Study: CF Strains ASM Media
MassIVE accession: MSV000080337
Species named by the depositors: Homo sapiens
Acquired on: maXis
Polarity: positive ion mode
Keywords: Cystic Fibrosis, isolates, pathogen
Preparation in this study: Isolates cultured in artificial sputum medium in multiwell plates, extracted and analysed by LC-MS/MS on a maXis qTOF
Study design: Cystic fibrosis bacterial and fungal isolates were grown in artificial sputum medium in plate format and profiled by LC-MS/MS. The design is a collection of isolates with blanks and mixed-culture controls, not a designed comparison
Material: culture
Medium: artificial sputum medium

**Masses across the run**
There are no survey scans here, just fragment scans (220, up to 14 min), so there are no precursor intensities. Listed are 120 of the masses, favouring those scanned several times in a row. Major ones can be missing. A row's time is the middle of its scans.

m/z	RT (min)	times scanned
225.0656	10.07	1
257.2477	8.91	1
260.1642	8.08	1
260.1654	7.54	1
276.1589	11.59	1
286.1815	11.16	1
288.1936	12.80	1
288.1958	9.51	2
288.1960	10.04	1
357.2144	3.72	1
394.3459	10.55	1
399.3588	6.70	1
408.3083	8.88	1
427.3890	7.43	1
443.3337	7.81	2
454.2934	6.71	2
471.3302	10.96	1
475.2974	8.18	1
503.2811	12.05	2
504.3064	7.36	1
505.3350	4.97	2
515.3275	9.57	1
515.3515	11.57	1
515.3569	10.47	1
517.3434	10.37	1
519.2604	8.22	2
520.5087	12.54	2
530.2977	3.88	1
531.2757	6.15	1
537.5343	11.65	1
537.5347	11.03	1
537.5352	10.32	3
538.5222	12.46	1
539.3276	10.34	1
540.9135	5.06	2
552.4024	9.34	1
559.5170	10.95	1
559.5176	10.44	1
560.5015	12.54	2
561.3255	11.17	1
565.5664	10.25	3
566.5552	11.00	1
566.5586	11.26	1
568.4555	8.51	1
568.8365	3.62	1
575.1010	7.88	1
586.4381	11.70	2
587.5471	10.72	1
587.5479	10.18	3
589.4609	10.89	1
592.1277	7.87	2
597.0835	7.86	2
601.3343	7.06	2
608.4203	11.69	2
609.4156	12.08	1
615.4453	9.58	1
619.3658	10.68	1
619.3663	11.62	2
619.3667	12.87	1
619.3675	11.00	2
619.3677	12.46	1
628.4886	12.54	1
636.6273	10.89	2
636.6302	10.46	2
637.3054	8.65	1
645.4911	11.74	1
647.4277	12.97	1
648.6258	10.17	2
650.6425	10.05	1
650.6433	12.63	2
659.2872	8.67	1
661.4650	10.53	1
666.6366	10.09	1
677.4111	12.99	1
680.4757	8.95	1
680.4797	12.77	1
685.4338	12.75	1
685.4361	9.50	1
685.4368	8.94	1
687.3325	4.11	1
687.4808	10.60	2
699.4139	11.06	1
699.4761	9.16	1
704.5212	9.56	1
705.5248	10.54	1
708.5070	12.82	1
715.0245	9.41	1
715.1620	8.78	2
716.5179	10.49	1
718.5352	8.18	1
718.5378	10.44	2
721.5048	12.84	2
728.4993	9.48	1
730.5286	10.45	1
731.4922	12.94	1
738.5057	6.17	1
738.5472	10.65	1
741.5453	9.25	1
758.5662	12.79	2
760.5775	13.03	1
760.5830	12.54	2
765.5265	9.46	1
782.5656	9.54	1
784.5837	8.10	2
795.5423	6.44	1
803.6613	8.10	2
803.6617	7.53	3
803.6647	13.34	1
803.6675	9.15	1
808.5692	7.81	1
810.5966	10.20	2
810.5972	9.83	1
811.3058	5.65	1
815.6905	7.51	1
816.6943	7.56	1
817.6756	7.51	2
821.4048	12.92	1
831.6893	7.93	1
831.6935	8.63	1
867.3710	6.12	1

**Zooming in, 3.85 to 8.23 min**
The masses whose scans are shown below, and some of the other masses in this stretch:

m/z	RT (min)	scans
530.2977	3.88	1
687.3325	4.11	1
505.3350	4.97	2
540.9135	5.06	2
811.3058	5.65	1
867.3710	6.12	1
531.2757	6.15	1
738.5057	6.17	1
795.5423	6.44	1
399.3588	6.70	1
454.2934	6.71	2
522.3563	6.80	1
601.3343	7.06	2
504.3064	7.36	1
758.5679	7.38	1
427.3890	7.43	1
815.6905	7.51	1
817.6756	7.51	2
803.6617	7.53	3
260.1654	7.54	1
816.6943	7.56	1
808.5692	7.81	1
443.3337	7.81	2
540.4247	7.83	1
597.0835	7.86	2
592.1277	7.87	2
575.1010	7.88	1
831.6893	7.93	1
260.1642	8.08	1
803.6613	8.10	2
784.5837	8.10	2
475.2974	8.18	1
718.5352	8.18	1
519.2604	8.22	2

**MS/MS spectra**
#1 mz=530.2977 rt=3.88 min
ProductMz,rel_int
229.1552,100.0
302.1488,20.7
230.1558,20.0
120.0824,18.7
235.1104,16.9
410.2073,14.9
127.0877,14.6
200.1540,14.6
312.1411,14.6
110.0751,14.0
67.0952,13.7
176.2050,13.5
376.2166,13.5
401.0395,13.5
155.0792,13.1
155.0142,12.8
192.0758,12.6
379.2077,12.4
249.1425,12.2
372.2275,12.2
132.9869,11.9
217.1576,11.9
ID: Tentative composition C27H40N5O6+. A better scan would help confirm this. Estimated probability 0.79.
Candidates for C27H39N5O6 [M+H]+, with the chance of each: CCC(C)C(NC(=O)C1CCCN1C(=O)C(Cc1ccccc1)NC(=O)C1CCCN1C(=O)CN)C(=O)O 13%; CC(C)CC(NC(=O)C1CCCN1C(=O)C(Cc1ccccc1)NC(=O)C1CCCN1C(=O)CN)C(=O)O 8%; CC=C(NC(=O)C(C)N)C(=O)NC(Cc1ccccc1)C(=O)N1CCCC1C(=O)NC(CC(C)C)C(=O)O (in silico) 3%; something else 76%

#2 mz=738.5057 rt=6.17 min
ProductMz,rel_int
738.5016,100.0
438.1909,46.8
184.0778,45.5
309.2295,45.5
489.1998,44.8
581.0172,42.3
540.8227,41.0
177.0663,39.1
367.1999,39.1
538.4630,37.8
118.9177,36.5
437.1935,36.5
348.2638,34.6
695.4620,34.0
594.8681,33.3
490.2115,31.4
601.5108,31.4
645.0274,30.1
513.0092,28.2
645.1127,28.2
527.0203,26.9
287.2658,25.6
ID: Tentative composition C41H73NO8P+.

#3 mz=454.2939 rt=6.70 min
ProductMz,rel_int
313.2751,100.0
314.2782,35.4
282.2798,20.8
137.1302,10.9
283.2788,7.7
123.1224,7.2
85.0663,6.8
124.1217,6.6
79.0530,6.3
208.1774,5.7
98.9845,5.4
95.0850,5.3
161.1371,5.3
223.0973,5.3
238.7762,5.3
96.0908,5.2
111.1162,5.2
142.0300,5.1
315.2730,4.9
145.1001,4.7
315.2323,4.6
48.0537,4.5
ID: Lipid: LPE 16:0 (C21H44NO7P, [M+H]+).

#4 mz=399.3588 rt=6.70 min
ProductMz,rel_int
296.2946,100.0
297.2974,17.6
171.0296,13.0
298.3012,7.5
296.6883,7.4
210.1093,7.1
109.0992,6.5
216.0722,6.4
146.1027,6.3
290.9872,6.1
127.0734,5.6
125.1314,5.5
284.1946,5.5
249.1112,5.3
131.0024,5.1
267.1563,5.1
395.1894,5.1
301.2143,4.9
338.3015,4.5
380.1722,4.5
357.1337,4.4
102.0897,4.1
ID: Ion C23H47N2O3+, likely [M+H]+ of C23H46N2O3; structure open. Estimated probability 0.90. Likely class: Carboxylic acids and derivatives.
Candidates for C23H46N2O3 [M+H]+, with the chance of each: pendecamaine, CCCCCCCCCCCCCCCC(=O)NCCC[N+](C)(C)CC(=O)[O-] 50%; something else 50%

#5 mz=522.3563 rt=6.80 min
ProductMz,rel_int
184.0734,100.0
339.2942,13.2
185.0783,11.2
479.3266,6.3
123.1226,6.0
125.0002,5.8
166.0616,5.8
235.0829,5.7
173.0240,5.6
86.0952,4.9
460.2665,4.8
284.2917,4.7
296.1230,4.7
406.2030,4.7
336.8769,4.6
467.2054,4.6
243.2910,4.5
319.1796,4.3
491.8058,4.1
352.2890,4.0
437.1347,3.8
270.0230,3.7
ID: Composition C26H53NO7P+; not identified further. Estimated probability 0.99. Likely class: Glycerophospholipids.

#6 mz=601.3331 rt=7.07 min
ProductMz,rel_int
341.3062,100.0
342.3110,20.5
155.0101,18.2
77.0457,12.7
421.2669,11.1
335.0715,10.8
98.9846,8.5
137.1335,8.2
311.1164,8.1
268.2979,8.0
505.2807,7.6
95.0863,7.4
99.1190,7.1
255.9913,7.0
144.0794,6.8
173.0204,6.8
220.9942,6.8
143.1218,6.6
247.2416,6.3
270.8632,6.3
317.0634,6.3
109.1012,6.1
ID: Likely the lipid LPI 18:0 (C27H53O12P, [M+H]+). Estimated probability 0.74.

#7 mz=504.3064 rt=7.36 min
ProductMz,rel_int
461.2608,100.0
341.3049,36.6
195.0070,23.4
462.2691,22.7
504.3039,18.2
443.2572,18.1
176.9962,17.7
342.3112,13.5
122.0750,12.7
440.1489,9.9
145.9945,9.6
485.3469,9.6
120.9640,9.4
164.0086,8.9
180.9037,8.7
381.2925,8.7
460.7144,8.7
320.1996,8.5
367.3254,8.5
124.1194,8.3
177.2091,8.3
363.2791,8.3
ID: Fragments: 461.2608 C21H43NaO7P+, 443.2572 C21H41NaO6P+, 341.3049 C21H41O3+, 164.0086 C2H8NNaO4P+. Tentatively the lipid LPE 18:0 (C23H48NO7P, [M+Na]+). Estimated probability 0.59.

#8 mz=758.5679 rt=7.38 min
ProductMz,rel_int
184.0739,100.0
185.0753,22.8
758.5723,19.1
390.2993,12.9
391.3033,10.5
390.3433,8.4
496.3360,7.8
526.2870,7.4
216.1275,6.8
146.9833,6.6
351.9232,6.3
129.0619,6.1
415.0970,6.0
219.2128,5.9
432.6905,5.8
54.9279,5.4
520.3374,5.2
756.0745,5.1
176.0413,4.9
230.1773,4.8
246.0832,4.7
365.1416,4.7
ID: Ion C42H81NO8P+, likely [M+H]+ of C42H80NO8P; structure open. Estimated probability 0.97. Likely class: Glycerophospholipids.

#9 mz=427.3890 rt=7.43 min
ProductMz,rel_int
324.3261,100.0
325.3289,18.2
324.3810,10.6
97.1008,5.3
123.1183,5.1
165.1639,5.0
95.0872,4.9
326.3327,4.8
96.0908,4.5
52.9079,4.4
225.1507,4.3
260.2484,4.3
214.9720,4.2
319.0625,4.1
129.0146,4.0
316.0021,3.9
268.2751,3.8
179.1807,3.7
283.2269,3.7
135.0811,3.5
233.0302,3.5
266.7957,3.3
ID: Ion C25H51N2O3+, likely [M+H]+ of C25H50N2O3; structure open. Estimated probability 0.90. Likely class: Carboxylic acids and derivatives.
Candidates for C25H50N2O3 [M+H]+, with the chance of each: carboxymethyl-dimethyl-[3-(octadecanoylamino)propyl]azanium, CCCCCCCCCCCCCCCCCC(=O)NCCC[N+](C)(C)CC(=O)[O-] 38%; CC(C)CCCCCCCCCCCCCCC(=O)NCCC[N+](C)(C)CC(=O)[O-] 6%; something else 56%

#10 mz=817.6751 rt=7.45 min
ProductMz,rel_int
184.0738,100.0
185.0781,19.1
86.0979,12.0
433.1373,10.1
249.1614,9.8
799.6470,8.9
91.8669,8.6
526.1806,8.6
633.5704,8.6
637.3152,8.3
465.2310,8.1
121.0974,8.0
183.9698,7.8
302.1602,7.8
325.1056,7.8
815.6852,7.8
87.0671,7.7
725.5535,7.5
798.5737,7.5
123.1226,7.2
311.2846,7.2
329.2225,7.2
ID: Tentative composition C46H94N2O7P+. A better scan would help confirm this. Estimated probability 0.79.

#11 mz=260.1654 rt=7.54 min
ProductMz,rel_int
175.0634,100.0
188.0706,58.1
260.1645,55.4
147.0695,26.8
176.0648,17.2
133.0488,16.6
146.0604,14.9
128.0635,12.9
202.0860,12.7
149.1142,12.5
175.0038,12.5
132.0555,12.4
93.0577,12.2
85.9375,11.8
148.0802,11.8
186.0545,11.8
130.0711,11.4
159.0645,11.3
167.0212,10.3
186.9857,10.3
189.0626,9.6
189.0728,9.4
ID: [M+H]+ of C16H21NO2; best candidate, uncertain: 2-heptyl-3-hydroxy-4(1H)-Quinolone, CCCCCCCc1nc2ccccc2c(O)c1O. Estimated probability 0.56. Likely class: Quinolines and derivatives.
Candidates for C16H21NO2 [M+H]+, with the chance of each: 2-heptyl-3-hydroxy-4(1H)-Quinolone, CCCCCCCc1nc2ccccc2c(O)c1O 56%; something else 44%

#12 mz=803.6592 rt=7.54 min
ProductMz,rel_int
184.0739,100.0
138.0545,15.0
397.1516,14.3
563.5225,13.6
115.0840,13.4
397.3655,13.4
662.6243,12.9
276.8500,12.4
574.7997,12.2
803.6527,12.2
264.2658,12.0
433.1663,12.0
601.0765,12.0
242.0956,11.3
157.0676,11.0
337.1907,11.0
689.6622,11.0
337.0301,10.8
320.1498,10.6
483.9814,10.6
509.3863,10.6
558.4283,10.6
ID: Tentatively the lipid SM 40:1;O3 (C45H91N2O7P, [M+H]+). A better scan would help confirm this. Estimated probability 0.53.

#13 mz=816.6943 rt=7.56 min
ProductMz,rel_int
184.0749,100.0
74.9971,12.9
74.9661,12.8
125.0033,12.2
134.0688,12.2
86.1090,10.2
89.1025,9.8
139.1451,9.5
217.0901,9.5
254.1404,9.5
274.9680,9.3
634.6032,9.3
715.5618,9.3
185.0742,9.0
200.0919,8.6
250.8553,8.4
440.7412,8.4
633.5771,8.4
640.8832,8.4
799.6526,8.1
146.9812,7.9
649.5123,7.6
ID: Tentative composition C46H95N3O6P+. Estimated probability 0.57.

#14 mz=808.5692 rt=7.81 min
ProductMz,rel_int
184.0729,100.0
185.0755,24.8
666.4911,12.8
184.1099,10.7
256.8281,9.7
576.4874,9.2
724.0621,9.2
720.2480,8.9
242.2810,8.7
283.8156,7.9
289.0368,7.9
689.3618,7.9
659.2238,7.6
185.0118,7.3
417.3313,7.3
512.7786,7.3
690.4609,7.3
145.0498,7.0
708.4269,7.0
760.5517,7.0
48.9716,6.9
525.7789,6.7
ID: Assigned ions: 184.1099 C6H19NO3P+, 184.0729 C5H15NO4P+, 145.0498 C6H9O4+. [M+H]+ of C42H82NO11P; a weak lead is CCCCCCCCCCCCCCCC(=O)OCC(COP(=O)([O-])OCC[N+](C)(C)C)OC(=O)CCCCCCCC1OOC(CCCCCCCC)O1 or something close to it. Estimated probability 0.69. Likely class: Glycerophospholipids.

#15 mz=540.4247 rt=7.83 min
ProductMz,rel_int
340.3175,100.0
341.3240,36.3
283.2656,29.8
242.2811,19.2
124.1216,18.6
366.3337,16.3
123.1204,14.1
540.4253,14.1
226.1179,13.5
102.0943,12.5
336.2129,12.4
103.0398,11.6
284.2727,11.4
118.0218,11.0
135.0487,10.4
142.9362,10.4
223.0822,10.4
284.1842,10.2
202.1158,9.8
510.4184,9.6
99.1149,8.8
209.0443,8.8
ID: Tentative composition C31H58NO6+.

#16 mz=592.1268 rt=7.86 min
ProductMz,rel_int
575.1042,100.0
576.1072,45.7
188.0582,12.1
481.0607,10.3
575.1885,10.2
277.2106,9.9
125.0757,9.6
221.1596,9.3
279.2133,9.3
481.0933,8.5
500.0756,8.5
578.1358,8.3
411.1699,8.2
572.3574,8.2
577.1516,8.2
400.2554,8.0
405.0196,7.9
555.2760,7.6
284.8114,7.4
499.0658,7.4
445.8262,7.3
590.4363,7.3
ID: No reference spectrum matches. Candidate ion formulas, none certain: C24H30BrF3N3O6+ 0.45; C22H29FN3O11P2+ 0.14.

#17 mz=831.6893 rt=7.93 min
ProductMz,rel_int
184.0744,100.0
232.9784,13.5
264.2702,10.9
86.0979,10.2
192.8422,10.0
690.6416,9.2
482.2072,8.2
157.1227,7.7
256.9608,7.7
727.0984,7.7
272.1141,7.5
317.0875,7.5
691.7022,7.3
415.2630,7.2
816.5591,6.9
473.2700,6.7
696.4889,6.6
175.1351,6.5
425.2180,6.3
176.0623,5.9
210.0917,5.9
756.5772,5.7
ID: Tentative composition C47H96N2O7P+. A better scan would help confirm this. Estimated probability 0.71.

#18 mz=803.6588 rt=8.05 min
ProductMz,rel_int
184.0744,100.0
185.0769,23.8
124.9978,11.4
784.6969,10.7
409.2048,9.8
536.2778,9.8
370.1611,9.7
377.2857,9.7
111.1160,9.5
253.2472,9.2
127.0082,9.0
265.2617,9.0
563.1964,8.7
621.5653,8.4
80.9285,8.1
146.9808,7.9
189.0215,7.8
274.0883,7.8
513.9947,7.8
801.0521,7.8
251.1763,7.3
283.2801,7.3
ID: Ion C45H92N2O7P+, likely [M+H]+ of C45H91N2O7P; structure open. A better scan would help confirm this. Estimated probability 0.72.

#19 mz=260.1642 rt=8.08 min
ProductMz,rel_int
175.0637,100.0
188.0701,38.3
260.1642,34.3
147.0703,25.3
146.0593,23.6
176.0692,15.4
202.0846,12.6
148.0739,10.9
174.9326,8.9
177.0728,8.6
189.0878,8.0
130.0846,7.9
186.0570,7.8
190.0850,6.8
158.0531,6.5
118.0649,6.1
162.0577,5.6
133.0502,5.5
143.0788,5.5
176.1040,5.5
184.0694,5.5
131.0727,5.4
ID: Ion C16H22NO2+, likely [M+H]+ of C16H21NO2; structure open. A better scan would help confirm this. Estimated probability 0.91.
Candidates for C16H21NO2 [M+H]+, with the chance of each: 2-heptyl-3-hydroxy-4(1H)-Quinolone, CCCCCCCc1nc2ccccc2c(O)c1O 37%; something else 63%

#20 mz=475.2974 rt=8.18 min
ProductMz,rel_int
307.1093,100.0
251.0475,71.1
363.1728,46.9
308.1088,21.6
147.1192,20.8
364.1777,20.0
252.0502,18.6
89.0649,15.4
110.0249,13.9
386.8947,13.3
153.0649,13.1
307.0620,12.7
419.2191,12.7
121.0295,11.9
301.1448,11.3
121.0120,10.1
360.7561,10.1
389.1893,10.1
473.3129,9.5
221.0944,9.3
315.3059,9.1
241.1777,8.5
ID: Fragments: 389.1893 C22H30O4P+, 363.1728 C20H28O4P+, 307.1093 C16H20O4P+. Tentative composition C28H44O4P+. Estimated probability 0.76. Likely class: Organic phosphoric acids and derivatives.
Candidates for C28H43O4P [M+H]+, with the chance of each: CC(C)(C)CC(C)(C)c1ccc(OP(=O)(O)Oc2ccc(C(C)(C)CC(C)(C)C)cc2)cc1 29%; bis(4-tert-butylphenyl) 2-ethylhexyl phosphate, CCCCC(CC)COP(=O)(Oc1ccc(C(C)(C)C)cc1)Oc1ccc(C(C)(C)C)cc1 19%; bis(2,4-ditert-butylphenyl) hydrogen phosphate, CC(C)(C)c1ccc(OP(=O)(O)Oc2ccc(C(C)(C)C)cc2C(C)(C)C)c(C(C)(C)C)c1 10%; bis(4-octylphenyl) hydrogen phosphate, CCCCCCCCc1ccc(OP(=O)(O)Oc2ccc(CCCCCCCC)cc2)cc1 4%; something else 38%

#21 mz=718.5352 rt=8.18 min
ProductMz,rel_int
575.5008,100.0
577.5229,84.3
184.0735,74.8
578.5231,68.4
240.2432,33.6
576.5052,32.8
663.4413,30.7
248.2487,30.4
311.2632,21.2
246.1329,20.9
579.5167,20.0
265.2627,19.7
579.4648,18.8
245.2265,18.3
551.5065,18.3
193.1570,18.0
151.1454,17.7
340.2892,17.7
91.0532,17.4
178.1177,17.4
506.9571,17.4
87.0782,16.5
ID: Tentative composition C39H77NO8P+. Estimated probability 0.74. Likely class: Glycerophospholipids.

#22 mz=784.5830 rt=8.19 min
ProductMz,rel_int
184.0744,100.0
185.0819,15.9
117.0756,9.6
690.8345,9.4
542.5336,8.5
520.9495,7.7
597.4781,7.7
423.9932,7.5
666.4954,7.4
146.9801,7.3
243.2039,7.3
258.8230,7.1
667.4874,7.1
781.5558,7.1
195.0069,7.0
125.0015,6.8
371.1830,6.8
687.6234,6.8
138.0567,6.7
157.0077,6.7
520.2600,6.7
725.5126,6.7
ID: Assigned product ions: 542.5336 C37H68NO+, 185.0819 C9H13O4+. Ion C44H83NO8P+, likely [M+H]+ of C44H82NO8P; structure open. Estimated probability 0.87. Likely class: Glycerophospholipids.

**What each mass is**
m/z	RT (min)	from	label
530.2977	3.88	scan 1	tentatively C27H40N5O6+
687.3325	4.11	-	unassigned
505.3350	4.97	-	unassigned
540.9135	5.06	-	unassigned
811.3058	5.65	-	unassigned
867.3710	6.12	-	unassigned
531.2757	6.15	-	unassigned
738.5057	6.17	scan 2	tentatively C41H73NO8P+
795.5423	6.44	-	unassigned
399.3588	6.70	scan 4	probably C23H46N2O3 [M+H]+
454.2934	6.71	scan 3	LPE 16:0, C21H44NO7P [M+H]+
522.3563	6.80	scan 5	C26H53NO7P+
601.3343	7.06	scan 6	likely LPI 18:0, C27H53O12P [M+H]+
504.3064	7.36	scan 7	tentatively LPE 18:0, C23H48NO7P [M+Na]+
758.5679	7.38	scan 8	probably C42H80NO8P [M+H]+
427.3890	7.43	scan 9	probably C25H50N2O3 [M+H]+
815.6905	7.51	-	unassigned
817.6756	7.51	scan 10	tentatively C46H94N2O7P+
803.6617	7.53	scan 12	tentatively SM 40:1;O3, C45H91N2O7P [M+H]+
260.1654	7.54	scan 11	tentatively 2-heptyl-3-hydroxy-4(1H)-Quinolone, C16H21NO2 [M+H]+
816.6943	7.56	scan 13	tentatively C46H95N3O6P+
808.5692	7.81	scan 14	tentatively CCCCCCCCCCCCCCCC(=O)OCC(COP(=O)([O-])OCC[N+](C)(C)C)OC(=O)CCCCCCCC1OOC(CCCCCCCC)O1 or an isomer, C42H82NO11P [M+H]+
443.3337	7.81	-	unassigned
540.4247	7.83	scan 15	tentatively C31H58NO6+
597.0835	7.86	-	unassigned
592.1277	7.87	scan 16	unassigned
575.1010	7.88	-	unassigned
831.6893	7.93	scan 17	tentatively C47H96N2O7P+
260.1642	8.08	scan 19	probably C16H21NO2 [M+H]+
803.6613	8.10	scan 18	probably C45H91N2O7P [M+H]+
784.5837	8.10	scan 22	probably C44H82NO8P [M+H]+
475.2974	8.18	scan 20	tentatively C28H44O4P+
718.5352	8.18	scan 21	tentatively C39H77NO8P+
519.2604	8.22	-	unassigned